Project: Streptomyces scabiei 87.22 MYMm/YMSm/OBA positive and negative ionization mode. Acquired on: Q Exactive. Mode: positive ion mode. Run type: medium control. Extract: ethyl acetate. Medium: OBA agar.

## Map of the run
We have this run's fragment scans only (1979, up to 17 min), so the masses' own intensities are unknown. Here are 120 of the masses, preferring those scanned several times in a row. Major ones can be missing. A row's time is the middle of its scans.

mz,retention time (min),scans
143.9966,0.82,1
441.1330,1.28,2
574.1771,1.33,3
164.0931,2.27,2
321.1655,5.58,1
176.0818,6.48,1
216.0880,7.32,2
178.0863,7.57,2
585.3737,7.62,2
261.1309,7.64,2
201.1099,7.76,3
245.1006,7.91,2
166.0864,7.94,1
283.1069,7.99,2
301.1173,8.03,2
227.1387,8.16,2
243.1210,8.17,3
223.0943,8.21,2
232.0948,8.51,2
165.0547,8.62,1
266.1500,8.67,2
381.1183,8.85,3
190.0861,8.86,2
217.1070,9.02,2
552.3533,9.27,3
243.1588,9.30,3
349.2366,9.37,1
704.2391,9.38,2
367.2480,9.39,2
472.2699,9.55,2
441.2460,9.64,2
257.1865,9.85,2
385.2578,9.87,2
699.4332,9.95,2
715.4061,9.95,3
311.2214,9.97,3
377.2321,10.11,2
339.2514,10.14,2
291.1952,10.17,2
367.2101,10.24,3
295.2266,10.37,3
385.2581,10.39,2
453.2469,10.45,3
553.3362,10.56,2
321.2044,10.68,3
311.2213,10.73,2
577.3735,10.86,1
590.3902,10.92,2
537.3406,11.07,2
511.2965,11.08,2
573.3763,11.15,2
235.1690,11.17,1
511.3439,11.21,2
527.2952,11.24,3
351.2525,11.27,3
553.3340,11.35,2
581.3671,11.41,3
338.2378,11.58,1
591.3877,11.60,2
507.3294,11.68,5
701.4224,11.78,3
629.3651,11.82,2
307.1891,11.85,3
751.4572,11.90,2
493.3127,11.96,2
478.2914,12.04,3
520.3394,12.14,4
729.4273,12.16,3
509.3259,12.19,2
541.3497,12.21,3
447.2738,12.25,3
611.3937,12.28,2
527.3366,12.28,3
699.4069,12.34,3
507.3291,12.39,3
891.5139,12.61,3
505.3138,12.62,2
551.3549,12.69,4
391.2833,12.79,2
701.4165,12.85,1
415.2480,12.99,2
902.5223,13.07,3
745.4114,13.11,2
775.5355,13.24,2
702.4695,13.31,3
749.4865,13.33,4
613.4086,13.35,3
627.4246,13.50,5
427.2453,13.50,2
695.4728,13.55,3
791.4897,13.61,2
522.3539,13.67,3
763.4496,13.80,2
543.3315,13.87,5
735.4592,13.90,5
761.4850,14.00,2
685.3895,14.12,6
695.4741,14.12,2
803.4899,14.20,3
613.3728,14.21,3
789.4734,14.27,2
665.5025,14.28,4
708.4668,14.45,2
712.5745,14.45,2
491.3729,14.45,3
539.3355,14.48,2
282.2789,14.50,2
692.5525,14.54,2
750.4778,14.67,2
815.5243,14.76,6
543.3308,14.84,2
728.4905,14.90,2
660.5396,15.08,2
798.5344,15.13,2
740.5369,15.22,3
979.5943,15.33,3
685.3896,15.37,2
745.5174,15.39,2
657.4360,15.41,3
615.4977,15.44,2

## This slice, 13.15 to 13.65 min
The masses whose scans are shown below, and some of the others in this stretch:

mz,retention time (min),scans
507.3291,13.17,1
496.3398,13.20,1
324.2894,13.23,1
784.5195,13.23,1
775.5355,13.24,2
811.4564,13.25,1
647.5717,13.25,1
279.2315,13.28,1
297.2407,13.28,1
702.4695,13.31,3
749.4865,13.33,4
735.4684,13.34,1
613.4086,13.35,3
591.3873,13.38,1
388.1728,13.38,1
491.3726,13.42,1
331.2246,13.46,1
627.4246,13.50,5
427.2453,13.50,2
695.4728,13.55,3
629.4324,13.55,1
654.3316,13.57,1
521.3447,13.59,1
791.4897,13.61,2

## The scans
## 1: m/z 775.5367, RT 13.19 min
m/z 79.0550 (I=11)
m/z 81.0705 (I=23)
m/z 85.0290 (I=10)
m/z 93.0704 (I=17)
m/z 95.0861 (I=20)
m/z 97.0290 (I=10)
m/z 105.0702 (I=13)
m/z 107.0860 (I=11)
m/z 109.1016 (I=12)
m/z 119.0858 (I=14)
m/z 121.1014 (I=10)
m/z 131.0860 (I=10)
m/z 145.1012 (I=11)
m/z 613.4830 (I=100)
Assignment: Small ions: 145.1012 C11H13+, 131.0860 C10H11+, 121.1014 C9H13+, 119.0858 C9H11+, 109.1016 C8H13+, 107.0860 C8H11+, 105.0702 C8H9+, 97.0290 C5H5O2+, 95.0861 C7H11+, 93.0704 C7H9+, 85.0290 C4H5O2+, 81.0705 C6H9+. No formula scored well. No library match.

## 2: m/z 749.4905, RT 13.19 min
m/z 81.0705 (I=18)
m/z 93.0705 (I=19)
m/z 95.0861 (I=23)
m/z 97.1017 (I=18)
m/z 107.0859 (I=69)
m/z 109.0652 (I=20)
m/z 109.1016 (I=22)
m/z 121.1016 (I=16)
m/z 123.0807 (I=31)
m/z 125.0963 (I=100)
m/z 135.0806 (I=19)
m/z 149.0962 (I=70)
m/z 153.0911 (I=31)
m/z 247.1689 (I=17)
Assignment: Small ions: 149.0962 C10H13O+, 135.0806 C9H11O+, 125.0963 C8H13O+, 123.0807 C8H11O+, 121.1016 C9H13+, 109.1016 C8H13+, 109.0652 C7H9O+, 107.0859 C8H11+, 97.1017 C7H13+, 95.0861 C7H11+, 93.0705 C7H9+, 81.0705 C6H9+. No formula scored well. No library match.

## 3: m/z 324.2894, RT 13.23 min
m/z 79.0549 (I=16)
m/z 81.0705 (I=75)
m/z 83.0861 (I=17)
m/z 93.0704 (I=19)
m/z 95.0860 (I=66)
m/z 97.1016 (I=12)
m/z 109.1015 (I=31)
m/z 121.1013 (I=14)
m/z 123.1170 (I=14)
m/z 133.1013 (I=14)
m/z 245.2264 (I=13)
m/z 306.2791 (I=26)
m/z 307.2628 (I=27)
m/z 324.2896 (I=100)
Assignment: The ion is C20H38NO2+. (p = 1.00).
Peak formulas, by exact mass: 324.2896 C20H38NO2+ (precursor) | 307.2628 C20H35O2+ (loss of NH3) | 306.2791 C20H36NO+ (loss of H2O) | 245.2264 C18H29+ | 133.1013 C10H13+ | 123.1170 C9H15+ | 121.1013 C9H13+ | 109.1015 C8H13+ | 97.1016 C7H13+ | 95.0860 C7H11+ | 93.0704 C7H9+ | 83.0861 C6H11+ | 81.0705 C6H9+ | 79.0549 C6H7+

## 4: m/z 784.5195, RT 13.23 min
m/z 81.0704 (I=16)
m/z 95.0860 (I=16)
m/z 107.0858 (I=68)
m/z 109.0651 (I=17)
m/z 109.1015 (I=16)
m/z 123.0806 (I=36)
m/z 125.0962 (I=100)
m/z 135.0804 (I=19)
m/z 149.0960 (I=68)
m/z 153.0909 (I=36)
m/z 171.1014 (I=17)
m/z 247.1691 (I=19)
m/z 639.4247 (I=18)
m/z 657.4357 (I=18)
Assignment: [M+NH4]+ of C42H70O12; a weak lead is COC1CC(CC2CCC(C)C(C(C)C(=O)O)O2)OC2(OC(C)(C3CCC(C)(C4OC(C5OC(O)(COC(C)=O)C(C)CC5C)CC4C)O3)CC2C)C1C or something close to it. (p = 0.52).
Chance of each structure for C42H70O12 [M+NH4]+: COC1CC(CC2CCC(C)C(C(C)C(=O)O)O2)OC2(OC(C)(C3CCC(C)(C4OC(C5OC(O)(COC(C)=O)C(C)CC5C)CC4C)O3)CC2C)C1C (0.25) | something else (0.75)
Peak formulas, by exact mass: 657.4357 C39H61O8+ | 247.1691 C16H23O2+ | 171.1014 C9H15O3+ | 153.0909 C9H13O2+ | 149.0960 C10H13O+ | 135.0804 C9H11O+ | 125.0962 C8H13O+ | 123.0806 C8H11O+ | 109.1015 C8H13+ | 109.0651 C7H9O+ | 107.0858 C8H11+ | 95.0860 C7H11+ | 81.0704 C6H9+

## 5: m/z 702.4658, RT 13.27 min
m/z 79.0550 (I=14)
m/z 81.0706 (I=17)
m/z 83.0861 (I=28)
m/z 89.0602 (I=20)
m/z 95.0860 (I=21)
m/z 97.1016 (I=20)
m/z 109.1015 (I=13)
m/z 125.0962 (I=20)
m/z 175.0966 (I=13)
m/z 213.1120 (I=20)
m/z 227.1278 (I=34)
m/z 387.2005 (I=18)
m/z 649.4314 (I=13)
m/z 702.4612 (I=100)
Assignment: Small ions: 125.0962 C8H13O+, 109.1015 C8H13+, 97.1016 C7H13+, 95.0860 C7H11+, 89.0602 C4H9O2+, 83.0861 C6H11+. Possible markers: 89.0602 (polyethylene glycol unit). No formula scored well. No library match.

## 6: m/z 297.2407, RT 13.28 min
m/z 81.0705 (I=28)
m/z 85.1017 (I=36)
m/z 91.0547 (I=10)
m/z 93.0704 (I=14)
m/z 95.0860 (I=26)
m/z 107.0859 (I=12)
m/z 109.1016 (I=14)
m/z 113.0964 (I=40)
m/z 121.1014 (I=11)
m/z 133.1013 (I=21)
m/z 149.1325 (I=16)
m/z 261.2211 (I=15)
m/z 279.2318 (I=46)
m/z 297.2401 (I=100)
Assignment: Mass differences fit H2O to 279.2318, 2 H2O to 261.2211. Small ions: 149.1325 C11H17+, 121.1014 C9H13+, 95.0860 C7H11+, 93.0704 C7H9+, 91.0547 C7H7+, 85.1017 C6H13+, 81.0705 C6H9+. Possible markers: 91.0547 (benzyl or tropylium). No formula scored well. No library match.

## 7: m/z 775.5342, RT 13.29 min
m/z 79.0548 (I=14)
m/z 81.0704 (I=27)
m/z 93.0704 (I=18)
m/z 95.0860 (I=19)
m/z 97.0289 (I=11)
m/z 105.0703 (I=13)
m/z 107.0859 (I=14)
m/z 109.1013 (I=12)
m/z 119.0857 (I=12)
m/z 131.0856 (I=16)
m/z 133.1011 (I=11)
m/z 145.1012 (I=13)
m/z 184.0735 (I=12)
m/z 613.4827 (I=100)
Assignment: Mass differences fit C6H10O5 to 613.4827. Small ions: 145.1012 C11H13+, 133.1011 C10H13+, 131.0856 C10H11+, 119.0857 C9H11+, 109.1013 C8H13+, 107.0859 C8H11+, 105.0703 C8H9+, 97.0289 C5H5O2+, 95.0860 C7H11+, 93.0704 C7H9+, 81.0704 C6H9+, 79.0548 C6H7+. No formula scored well. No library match.

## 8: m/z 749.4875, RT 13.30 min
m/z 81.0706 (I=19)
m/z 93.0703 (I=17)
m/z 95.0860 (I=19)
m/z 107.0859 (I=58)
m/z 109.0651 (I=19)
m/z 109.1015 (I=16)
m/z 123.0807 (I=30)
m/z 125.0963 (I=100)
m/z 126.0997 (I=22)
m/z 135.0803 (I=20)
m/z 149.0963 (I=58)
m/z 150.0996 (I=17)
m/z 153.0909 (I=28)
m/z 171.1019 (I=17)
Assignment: Small ions: 171.1019 C9H15O3+, 149.0963 C10H13O+, 135.0803 C9H11O+, 125.0963 C8H13O+, 123.0807 C8H11O+, 109.1015 C8H13+, 109.0651 C7H9O+, 107.0859 C8H11+, 95.0860 C7H11+, 93.0703 C7H9+. No formula scored well. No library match.

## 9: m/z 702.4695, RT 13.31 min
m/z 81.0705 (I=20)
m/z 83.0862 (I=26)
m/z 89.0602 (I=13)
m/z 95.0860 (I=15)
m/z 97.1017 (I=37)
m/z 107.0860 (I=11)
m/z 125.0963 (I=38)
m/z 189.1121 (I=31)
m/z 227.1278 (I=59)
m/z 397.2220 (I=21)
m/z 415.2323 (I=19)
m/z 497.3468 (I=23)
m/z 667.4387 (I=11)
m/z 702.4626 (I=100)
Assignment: Tentative formulas, best first: C37H69NO9P+ 0.51. The first would be C37H68NO9P as [M+H]+. Under C37H69NO9P+: assigned product ions: 227.1278 C12H19O4+, 189.1121 C9H17O4+, 125.0963 C8H13O+, 107.0860 C8H11+, 97.1017 C7H13+, 95.0860 C7H11+, 83.0862 C6H11+, 81.0705 C6H9+. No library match.

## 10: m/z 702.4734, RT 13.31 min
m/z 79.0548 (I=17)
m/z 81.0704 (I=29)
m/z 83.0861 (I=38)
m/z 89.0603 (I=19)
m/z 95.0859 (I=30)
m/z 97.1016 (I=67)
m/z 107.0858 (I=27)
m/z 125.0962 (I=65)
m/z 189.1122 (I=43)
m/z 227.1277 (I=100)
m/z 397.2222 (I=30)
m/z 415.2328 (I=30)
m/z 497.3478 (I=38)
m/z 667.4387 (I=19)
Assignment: Mass differences fit H2O + NH3 to 667.4387. Small ions: 125.0962 C8H13O+, 107.0858 C8H11+, 97.1016 C7H13+, 95.0859 C7H11+, 89.0603 C4H9O2+, 83.0861 C6H11+, 81.0704 C6H9+, 79.0548 C6H7+. Possible markers: 89.0603 (polyethylene glycol unit). No formula scored well. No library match.

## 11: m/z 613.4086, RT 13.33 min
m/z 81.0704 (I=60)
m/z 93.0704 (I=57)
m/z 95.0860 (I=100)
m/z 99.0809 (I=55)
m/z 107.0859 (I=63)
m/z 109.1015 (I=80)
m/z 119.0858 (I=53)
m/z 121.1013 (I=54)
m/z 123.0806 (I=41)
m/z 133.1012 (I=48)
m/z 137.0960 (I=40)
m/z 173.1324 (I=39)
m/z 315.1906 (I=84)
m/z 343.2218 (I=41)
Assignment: C37H57O7+; most likely C37H56O7 as [M+H]+. No structure assigned. (p = 0.81).
Peak formulas, by exact mass: 173.1324 C13H17+ | 137.0960 C9H13O+ | 133.1012 C10H13+ | 123.0806 C8H11O+ | 121.1013 C9H13+ | 119.0858 C9H11+ | 109.1015 C8H13+ | 107.0859 C8H11+ | 99.0809 C6H11O+ | 95.0860 C7H11+ | 93.0704 C7H9+ | 81.0704 C6H9+

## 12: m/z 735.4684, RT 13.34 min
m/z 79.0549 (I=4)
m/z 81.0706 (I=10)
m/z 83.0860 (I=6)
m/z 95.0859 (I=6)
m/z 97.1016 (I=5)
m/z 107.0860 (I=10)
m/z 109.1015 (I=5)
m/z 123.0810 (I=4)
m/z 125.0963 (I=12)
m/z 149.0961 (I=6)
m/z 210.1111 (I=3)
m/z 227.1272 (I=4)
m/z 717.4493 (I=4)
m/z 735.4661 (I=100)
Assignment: C41H67O11+; most likely C41H66O11 as [M+H]+. No structure assigned. A better scan would help confirm this. (p = 0.73).
Peak formulas, by exact mass: 735.4661 C41H67O11+ (precursor) | 149.0961 C10H13O+ | 125.0963 C8H13O+ | 123.0810 C8H11O+ | 109.1015 C8H13+ | 107.0860 C8H11+ | 97.1016 C7H13+ | 95.0859 C7H11+ | 83.0860 C6H11+ | 81.0706 C6H9+ | 79.0549 C6H7+

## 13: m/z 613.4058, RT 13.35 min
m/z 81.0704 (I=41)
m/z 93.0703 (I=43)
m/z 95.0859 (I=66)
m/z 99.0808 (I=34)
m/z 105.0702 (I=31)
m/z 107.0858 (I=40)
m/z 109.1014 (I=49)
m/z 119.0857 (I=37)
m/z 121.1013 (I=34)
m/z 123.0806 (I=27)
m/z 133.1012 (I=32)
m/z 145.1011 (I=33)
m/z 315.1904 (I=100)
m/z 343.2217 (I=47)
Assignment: Small ions: 145.1011 C11H13+, 133.1012 C10H13+, 123.0806 C8H11O+, 121.1013 C9H13+, 119.0857 C9H11+, 109.1014 C8H13+, 107.0858 C8H11+, 105.0702 C8H9+, 99.0808 C6H11O+, 95.0859 C7H11+, 93.0703 C7H9+, 81.0704 C6H9+. No formula scored well. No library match.

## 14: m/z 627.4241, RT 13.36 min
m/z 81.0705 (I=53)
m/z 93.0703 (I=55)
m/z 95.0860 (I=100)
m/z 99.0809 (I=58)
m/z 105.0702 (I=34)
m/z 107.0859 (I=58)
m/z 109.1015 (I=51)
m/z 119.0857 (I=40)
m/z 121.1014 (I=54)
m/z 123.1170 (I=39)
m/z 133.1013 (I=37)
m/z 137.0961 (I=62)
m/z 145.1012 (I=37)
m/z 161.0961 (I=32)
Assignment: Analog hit: carbenoxolone | CC1(C(=O)O)CCC2(C)CCC3(C)C(=CC(=O)C4C5(C)CCC(OC(=O)CCC(=O)O)C(C)(C)C5CCC43C)C2C1 | [M+H]+ | delta +56.0626 | +C4H8. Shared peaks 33, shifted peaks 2. Ion C38H59O7+, neutral C38H58O7. Treat the relationship as a lead only.
Peak formulas, by exact mass: 161.0961 C11H13O+ | 145.1012 C11H13+ | 133.1013 C10H13+ | 123.1170 C9H15+ | 121.1014 C9H13+ | 119.0857 C9H11+ | 109.1015 C8H13+ | 107.0859 C8H11+ | 105.0702 C8H9+ | 95.0860 C7H11+ | 93.0703 C7H9+ | 81.0705 C6H9+

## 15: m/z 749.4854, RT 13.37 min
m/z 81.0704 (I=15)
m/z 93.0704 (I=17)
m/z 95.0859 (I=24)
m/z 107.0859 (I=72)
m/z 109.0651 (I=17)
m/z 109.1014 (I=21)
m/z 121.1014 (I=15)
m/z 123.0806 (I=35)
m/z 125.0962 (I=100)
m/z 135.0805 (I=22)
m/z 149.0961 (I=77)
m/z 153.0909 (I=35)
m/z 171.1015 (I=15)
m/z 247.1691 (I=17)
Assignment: The ion is C42H69O11+. (p = 0.96).
Peak formulas, by exact mass: 247.1691 C16H23O2+ | 171.1015 C9H15O3+ | 153.0909 C9H13O2+ | 149.0961 C10H13O+ | 135.0805 C9H11O+ | 125.0962 C8H13O+ | 123.0806 C8H11O+ | 121.1014 C9H13+ | 109.1014 C8H13+ | 109.0651 C7H9O+ | 107.0859 C8H11+ | 95.0859 C7H11+ | 93.0704 C7H9+ | 81.0704 C6H9+

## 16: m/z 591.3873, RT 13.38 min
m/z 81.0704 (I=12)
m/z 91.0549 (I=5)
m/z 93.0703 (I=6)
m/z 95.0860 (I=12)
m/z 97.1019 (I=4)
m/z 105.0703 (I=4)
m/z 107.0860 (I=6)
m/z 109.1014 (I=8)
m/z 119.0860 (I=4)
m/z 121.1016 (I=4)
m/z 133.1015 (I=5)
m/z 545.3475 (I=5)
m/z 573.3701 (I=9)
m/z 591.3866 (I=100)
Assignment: Mass differences fit C2H6O to 545.3475. Small ions: 133.1015 C10H13+, 121.1016 C9H13+, 119.0860 C9H11+, 109.1014 C8H13+, 107.0860 C8H11+, 105.0703 C8H9+, 95.0860 C7H11+, 93.0703 C7H9+, 91.0549 C7H7+, 81.0704 C6H9+. Possible markers: 91.0549 (benzyl or tropylium). No formula scored well. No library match.

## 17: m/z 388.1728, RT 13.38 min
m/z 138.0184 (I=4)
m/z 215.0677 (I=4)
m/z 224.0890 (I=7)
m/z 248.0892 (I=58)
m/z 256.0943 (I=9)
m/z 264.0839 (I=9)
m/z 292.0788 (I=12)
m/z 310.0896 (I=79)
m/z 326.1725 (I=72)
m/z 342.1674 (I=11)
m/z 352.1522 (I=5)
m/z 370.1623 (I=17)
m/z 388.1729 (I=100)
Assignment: The ion is C19H27NNaO6+. (p = 0.97).
Peak formulas, by exact mass: 388.1729 C19H27NNaO6+ (precursor) | 370.1623 C19H25NNaO5+ (loss of H2O) | 342.1674 C18H25NNaO4+ (loss of CH2O2) | 326.1725 C18H25NNaO3+ (loss of CH2O3) | 292.0788 C12H15NNaO6+ (loss of C7H12) | 264.0839 C11H15NNaO5+ | 256.0943 C13H15NNaO3+ | 248.0892 C11H15NNaO4+ | 224.0890 C9H15NNaO4+ | 215.0677 C11H12NaO3+ | 138.0184 C6H4NO3+

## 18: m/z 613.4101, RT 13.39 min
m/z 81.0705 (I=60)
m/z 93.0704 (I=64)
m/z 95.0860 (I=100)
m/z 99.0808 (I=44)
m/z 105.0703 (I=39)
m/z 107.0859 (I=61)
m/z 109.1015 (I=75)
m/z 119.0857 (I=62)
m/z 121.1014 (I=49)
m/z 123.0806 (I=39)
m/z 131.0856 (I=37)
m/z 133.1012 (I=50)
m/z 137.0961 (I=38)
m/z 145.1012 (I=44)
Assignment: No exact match. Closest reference: carbenoxolone, CC1(C(=O)O)CCC2(C)CCC3(C)C(=CC(=O)C4C5(C)CCC(OC(=O)CCC(=O)O)C(C)(C)C5CCC43C)C2C1 ([M+H]+ 571.3629), shifted by +42.0470 (+C3H6). (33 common, 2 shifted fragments) Ion C37H57O7+, neutral C37H56O7. The link is tentative.
Peak formulas, by exact mass: 145.1012 C11H13+ | 137.0961 C9H13O+ | 133.1012 C10H13+ | 131.0856 C10H11+ | 123.0806 C8H11O+ | 121.1014 C9H13+ | 119.0857 C9H11+ | 109.1015 C8H13+ | 107.0859 C8H11+ | 105.0703 C8H9+ | 95.0860 C7H11+ | 93.0704 C7H9+ | 81.0705 C6H9+

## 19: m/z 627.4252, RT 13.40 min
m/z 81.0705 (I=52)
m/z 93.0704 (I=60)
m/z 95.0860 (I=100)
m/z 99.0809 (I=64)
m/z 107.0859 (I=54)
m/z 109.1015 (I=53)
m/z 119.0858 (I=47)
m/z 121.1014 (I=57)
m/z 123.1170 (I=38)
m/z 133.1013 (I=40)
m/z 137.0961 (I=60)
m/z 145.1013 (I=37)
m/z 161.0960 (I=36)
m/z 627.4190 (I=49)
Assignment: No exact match. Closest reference: carbenoxolone, CC1(C(=O)O)CCC2(C)CCC3(C)C(=CC(=O)C4C5(C)CCC(OC(=O)CCC(=O)O)C(C)(C)C5CCC43C)C2C1 ([M+H]+ 571.3629), shifted by +56.0626 (+C4H8). 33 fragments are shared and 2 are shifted. Formula C38H58O7, [M+H]+. The link is tentative.
Peak formulas, by exact mass: 161.0960 C11H13O+ | 145.1013 C11H13+ | 133.1013 C10H13+ | 123.1170 C9H15+ | 121.1014 C9H13+ | 119.0858 C9H11+ | 109.1015 C8H13+ | 107.0859 C8H11+ | 95.0860 C7H11+ | 93.0704 C7H9+ | 81.0705 C6H9+

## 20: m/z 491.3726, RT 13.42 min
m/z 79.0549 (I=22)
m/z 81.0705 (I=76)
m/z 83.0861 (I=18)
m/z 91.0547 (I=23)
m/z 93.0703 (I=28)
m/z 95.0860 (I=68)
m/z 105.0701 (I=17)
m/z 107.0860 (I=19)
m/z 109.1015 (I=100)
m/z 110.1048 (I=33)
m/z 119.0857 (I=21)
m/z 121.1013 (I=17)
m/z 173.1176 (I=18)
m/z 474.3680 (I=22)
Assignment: Tentative composition C30H51O5+. (p = 0.78).
Peak formulas, by exact mass: 173.1176 C9H17O3+ | 121.1013 C9H13+ | 119.0857 C9H11+ | 109.1015 C8H13+ | 107.0860 C8H11+ | 105.0701 C8H9+ | 95.0860 C7H11+ | 93.0703 C7H9+ | 91.0547 C7H7+ | 83.0861 C6H11+ | 81.0705 C6H9+ | 79.0549 C6H7+

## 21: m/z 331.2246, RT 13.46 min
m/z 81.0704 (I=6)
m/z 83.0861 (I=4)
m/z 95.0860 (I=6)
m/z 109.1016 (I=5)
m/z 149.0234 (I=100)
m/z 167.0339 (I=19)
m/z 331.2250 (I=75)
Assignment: Tentative composition C19H32NaO3+.

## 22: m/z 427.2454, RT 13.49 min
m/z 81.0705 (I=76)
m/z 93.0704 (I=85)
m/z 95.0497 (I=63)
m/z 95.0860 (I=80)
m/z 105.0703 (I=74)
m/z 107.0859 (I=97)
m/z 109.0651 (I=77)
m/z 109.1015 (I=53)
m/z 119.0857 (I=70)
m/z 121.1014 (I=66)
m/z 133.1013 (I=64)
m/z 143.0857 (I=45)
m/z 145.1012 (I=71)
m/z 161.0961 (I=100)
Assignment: Tentative composition C24H36NaO5+. The call may need more than this one scan. (p = 0.59).
Peak formulas, by exact mass: 161.0961 C11H13O+ | 145.1012 C11H13+ | 143.0857 C11H11+ | 133.1013 C10H13+ | 121.1014 C9H13+ | 119.0857 C9H11+ | 109.1015 C8H13+ | 109.0651 C7H9O+ | 107.0859 C8H11+ | 105.0703 C8H9+ | 95.0860 C7H11+ | 95.0497 C6H7O+ | 93.0704 C7H9+ | 81.0705 C6H9+

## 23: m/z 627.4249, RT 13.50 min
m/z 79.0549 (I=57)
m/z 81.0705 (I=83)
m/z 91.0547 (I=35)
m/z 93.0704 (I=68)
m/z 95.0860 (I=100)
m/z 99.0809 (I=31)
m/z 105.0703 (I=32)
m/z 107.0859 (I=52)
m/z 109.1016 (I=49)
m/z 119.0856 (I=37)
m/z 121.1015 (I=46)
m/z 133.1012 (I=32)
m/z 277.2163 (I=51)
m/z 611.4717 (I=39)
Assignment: Tentative formulas, best first: C38H59O7+ 0.69. The first would be C38H58O7 as [M+H]+. Under C38H59O7+: assigned product ions: 277.2163 C18H29O2+, 133.1012 C10H13+, 121.1015 C9H13+, 119.0856 C9H11+, 109.1016 C8H13+, 107.0859 C8H11+, 105.0703 C8H9+, 99.0809 C6H11O+, 95.0860 C7H11+, 93.0704 C7H9+, 91.0547 C7H7+, 81.0705 C6H9+, 79.0549 C6H7+. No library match.

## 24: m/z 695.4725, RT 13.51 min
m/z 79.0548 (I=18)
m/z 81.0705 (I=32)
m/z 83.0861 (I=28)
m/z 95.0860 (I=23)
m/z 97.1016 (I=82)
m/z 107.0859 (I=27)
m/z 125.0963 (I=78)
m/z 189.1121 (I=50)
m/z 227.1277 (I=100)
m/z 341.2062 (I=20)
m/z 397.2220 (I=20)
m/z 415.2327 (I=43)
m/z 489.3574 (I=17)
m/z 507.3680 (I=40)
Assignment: Formula C39H66O10 ([M+H]+), rings plus double bonds: 7. No structure assigned.
Peak formulas, by exact mass: 507.3680 C30H51O6+ | 489.3574 C30H49O5+ | 415.2327 C21H35O8+ | 397.2220 C21H33O7+ | 227.1277 C12H19O4+ | 189.1121 C9H17O4+ | 125.0963 C8H13O+ | 107.0859 C8H11+ | 97.1016 C7H13+ | 95.0860 C7H11+ | 83.0861 C6H11+ | 81.0705 C6H9+ | 79.0548 C6H7+

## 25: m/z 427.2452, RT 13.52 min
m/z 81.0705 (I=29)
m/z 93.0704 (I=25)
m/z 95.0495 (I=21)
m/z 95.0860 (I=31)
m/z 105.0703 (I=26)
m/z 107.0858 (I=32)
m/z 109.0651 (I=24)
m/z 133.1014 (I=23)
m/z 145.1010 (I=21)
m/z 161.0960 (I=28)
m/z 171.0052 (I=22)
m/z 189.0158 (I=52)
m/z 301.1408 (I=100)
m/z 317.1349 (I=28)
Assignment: Tentative composition C24H36NaO5+. (p = 0.59).
Peak formulas, by exact mass: 301.1408 C16H22NaO4+ | 189.0158 C8H6NaO4+ | 161.0960 C11H13O+ | 145.1010 C11H13+ | 133.1014 C10H13+ | 109.0651 C7H9O+ | 107.0858 C8H11+ | 105.0703 C8H9+ | 95.0860 C7H11+ | 95.0495 C6H7O+ | 93.0704 C7H9+ | 81.0705 C6H9+

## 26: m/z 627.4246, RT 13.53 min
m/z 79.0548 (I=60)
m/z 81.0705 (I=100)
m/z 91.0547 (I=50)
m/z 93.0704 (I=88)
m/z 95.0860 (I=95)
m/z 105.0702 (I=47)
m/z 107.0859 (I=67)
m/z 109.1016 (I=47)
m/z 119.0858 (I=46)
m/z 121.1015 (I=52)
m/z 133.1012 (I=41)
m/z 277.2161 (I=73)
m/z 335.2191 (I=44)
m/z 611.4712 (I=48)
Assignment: Tentative formulas, best first: C38H59O7+ 0.65. The first would be C38H58O7 as [M+H]+. Under C38H59O7+: assigned product ions: 277.2161 C18H29O2+, 133.1012 C10H13+, 121.1015 C9H13+, 119.0858 C9H11+, 109.1016 C8H13+, 107.0859 C8H11+, 105.0702 C8H9+, 95.0860 C7H11+, 93.0704 C7H9+, 91.0547 C7H7+, 81.0705 C6H9+, 79.0548 C6H7+. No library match. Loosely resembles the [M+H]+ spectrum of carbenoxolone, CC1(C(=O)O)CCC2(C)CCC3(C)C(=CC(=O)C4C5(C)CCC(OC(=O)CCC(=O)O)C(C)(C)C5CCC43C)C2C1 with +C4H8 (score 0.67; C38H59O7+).

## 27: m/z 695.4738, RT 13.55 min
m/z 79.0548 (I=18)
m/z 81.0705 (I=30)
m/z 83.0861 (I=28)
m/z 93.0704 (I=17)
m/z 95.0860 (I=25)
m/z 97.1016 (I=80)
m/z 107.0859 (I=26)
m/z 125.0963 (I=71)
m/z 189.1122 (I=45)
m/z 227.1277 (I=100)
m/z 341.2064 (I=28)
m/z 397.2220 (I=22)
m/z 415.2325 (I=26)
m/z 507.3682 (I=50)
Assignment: Tentative formulas, best first: C39H67O10+ 0.85; C40H63N4O6+ 0.15. The first would be C39H66O10 as [M+H]+. Under C39H67O10+: assigned product ions: 507.3682 C30H51O6+, 415.2325 C21H35O8+, 397.2220 C21H33O7+, 227.1277 C12H19O4+, 189.1122 C9H17O4+, 125.0963 C8H13O+, 107.0859 C8H11+, 97.1016 C7H13+, 95.0860 C7H11+, 93.0704 C7H9+, 83.0861 C6H11+, 81.0705 C6H9+, 79.0548 C6H7+. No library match.

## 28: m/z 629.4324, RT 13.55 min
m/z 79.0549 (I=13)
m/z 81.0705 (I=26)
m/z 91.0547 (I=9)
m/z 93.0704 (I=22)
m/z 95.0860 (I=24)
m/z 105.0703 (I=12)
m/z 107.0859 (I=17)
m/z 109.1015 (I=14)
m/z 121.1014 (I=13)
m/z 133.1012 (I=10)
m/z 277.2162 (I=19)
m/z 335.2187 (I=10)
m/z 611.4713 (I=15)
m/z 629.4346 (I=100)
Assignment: Small ions: 133.1012 C10H13+, 121.1014 C9H13+, 109.1015 C8H13+, 107.0859 C8H11+, 105.0703 C8H9+, 95.0860 C7H11+, 93.0704 C7H9+, 91.0547 C7H7+, 81.0705 C6H9+, 79.0549 C6H7+. Possible markers: 91.0547 (benzyl or tropylium). No formula scored well. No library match.

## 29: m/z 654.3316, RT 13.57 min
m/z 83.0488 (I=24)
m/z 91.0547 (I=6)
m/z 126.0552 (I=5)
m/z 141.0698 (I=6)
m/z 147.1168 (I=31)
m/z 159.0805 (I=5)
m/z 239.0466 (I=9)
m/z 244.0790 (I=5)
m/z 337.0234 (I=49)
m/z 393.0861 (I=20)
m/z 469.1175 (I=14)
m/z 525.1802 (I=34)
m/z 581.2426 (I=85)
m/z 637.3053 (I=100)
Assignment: [M+NH4]+ of C33H50O8P2; best candidate, uncertain: CC(C)(C)c1ccc(OP2(=O)OCC3(CO2)COP(=O)(Oc2ccc(C(C)(C)C)cc2C(C)(C)C)OC3)c(C(C)(C)C)c1. (p = 0.64). Likely class: Organic phosphoric acids and derivatives.
Chance of each structure for C33H50O8P2 [M+NH4]+: CC(C)(C)c1ccc(OP2(=O)OCC3(CO2)COP(=O)(Oc2ccc(C(C)(C)C)cc2C(C)(C)C)OC3)c(C(C)(C)C)c1 (0.64) | something else (0.36)
Peak formulas, by exact mass: 637.3053 C33H51O8P2+ (loss of NH3) | 581.2426 C29H43O8P2+ (loss of C4H11N) | 525.1802 C25H35O8P2+ | 469.1175 C21H27O8P2+ | 393.0861 C15H23O8P2+ | 337.0234 C11H15O8P2+ | 239.0466 C11H12O4P+ | 159.0805 C11H11O+ | 147.1168 C11H15+ | 141.0698 C11H9+ | 91.0547 C7H7+ | 83.0488 C5H7O+

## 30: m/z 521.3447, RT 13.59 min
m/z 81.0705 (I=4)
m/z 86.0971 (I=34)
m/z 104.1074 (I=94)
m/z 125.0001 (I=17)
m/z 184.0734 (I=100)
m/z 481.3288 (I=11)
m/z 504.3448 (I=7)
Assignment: Small ions: 104.1074 C5H14NO+, 86.0971 C5H12N+. Possible markers: 104.1074 (choline). No formula scored well. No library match.

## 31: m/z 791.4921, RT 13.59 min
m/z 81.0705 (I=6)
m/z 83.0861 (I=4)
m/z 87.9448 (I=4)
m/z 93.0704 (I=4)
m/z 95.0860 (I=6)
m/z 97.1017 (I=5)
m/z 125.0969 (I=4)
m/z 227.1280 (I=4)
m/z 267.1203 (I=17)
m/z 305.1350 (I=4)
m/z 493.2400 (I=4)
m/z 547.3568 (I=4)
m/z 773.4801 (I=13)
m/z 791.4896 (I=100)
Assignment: Small ions: 97.1017 C7H13+, 95.0860 C7H11+, 93.0704 C7H9+, 83.0861 C6H11+, 81.0705 C6H9+. No formula scored well. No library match.

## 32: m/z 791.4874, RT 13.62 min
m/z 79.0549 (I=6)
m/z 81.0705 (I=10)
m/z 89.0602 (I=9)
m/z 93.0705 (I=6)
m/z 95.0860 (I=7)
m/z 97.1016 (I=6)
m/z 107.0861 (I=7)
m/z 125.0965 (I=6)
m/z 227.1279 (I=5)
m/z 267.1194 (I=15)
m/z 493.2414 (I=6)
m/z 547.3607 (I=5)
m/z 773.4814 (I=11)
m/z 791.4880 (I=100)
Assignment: Small ions: 125.0965 C8H13O+, 107.0861 C8H11+, 97.1016 C7H13+, 95.0860 C7H11+, 93.0705 C7H9+, 89.0602 C4H9O2+, 81.0705 C6H9+. Possible markers: 89.0602 (polyethylene glycol unit). No formula scored well. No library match.

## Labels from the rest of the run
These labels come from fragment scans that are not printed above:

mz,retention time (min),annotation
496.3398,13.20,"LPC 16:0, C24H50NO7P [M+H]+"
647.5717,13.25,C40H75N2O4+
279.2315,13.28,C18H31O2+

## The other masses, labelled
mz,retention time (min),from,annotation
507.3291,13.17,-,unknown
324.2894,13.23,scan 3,C20H38NO2+
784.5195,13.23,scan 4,"tentatively COC1CC(CC2CCC(C)C(C(C)C(=O)O)O2)OC2(OC(C)(C3CCC(C)(C4OC(C5OC(O)(COC(C)=O)C(C)CC5C)CC4C)O3)CC2C)C1C or an isomer, C42H70O12 [M+NH4]+"
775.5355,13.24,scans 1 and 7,unknown
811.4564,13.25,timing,probably [M+2Na-H]+ of the molecule that gives 784.5195 (C42H70O12)
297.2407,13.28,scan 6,unknown
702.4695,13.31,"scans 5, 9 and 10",unknown
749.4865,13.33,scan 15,C42H69O11+
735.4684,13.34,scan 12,probably C41H66O11 [M+H]+
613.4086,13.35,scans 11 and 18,probably C37H56O7 [M+H]+
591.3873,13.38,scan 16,unknown
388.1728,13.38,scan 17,C19H27NNaO6+
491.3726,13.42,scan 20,tentatively C30H51O5+
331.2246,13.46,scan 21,tentatively C19H32NaO3+
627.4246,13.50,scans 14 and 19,probably C38H58O7 [M+H]+
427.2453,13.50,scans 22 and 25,tentatively C24H36NaO5+
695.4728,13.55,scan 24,probably C39H66O10 [M+H]+
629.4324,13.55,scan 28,unknown
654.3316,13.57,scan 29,"tentatively CC(C)(C)c1ccc(OP2(=O)OCC3(CO2)COP(=O)(Oc2ccc(C(C)(C)C)cc2C(C)(C)C)OC3)c(C(C)(C)C)c1, C33H50O8P2 [M+NH4]+, usually a lab contaminant"
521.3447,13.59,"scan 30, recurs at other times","unknown (perhaps background, or a peak's tail)"
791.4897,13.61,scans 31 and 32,unknown

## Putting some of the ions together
- At 13.23 min, 2 masses probably come from one molecule, tentatively COC1CC(CC2CCC(C)C(C(C)C(=O)O)O2)OC2(OC(C)(C3CCC(C)(C4OC(C5OC(O)(COC(C)=O)C(C)CC5C)CC4C)O3)CC2C)C1C or an isomer (C42H70O12): 784.5195 [M+NH4]+ and 811.4564 [M+2Na-H]+.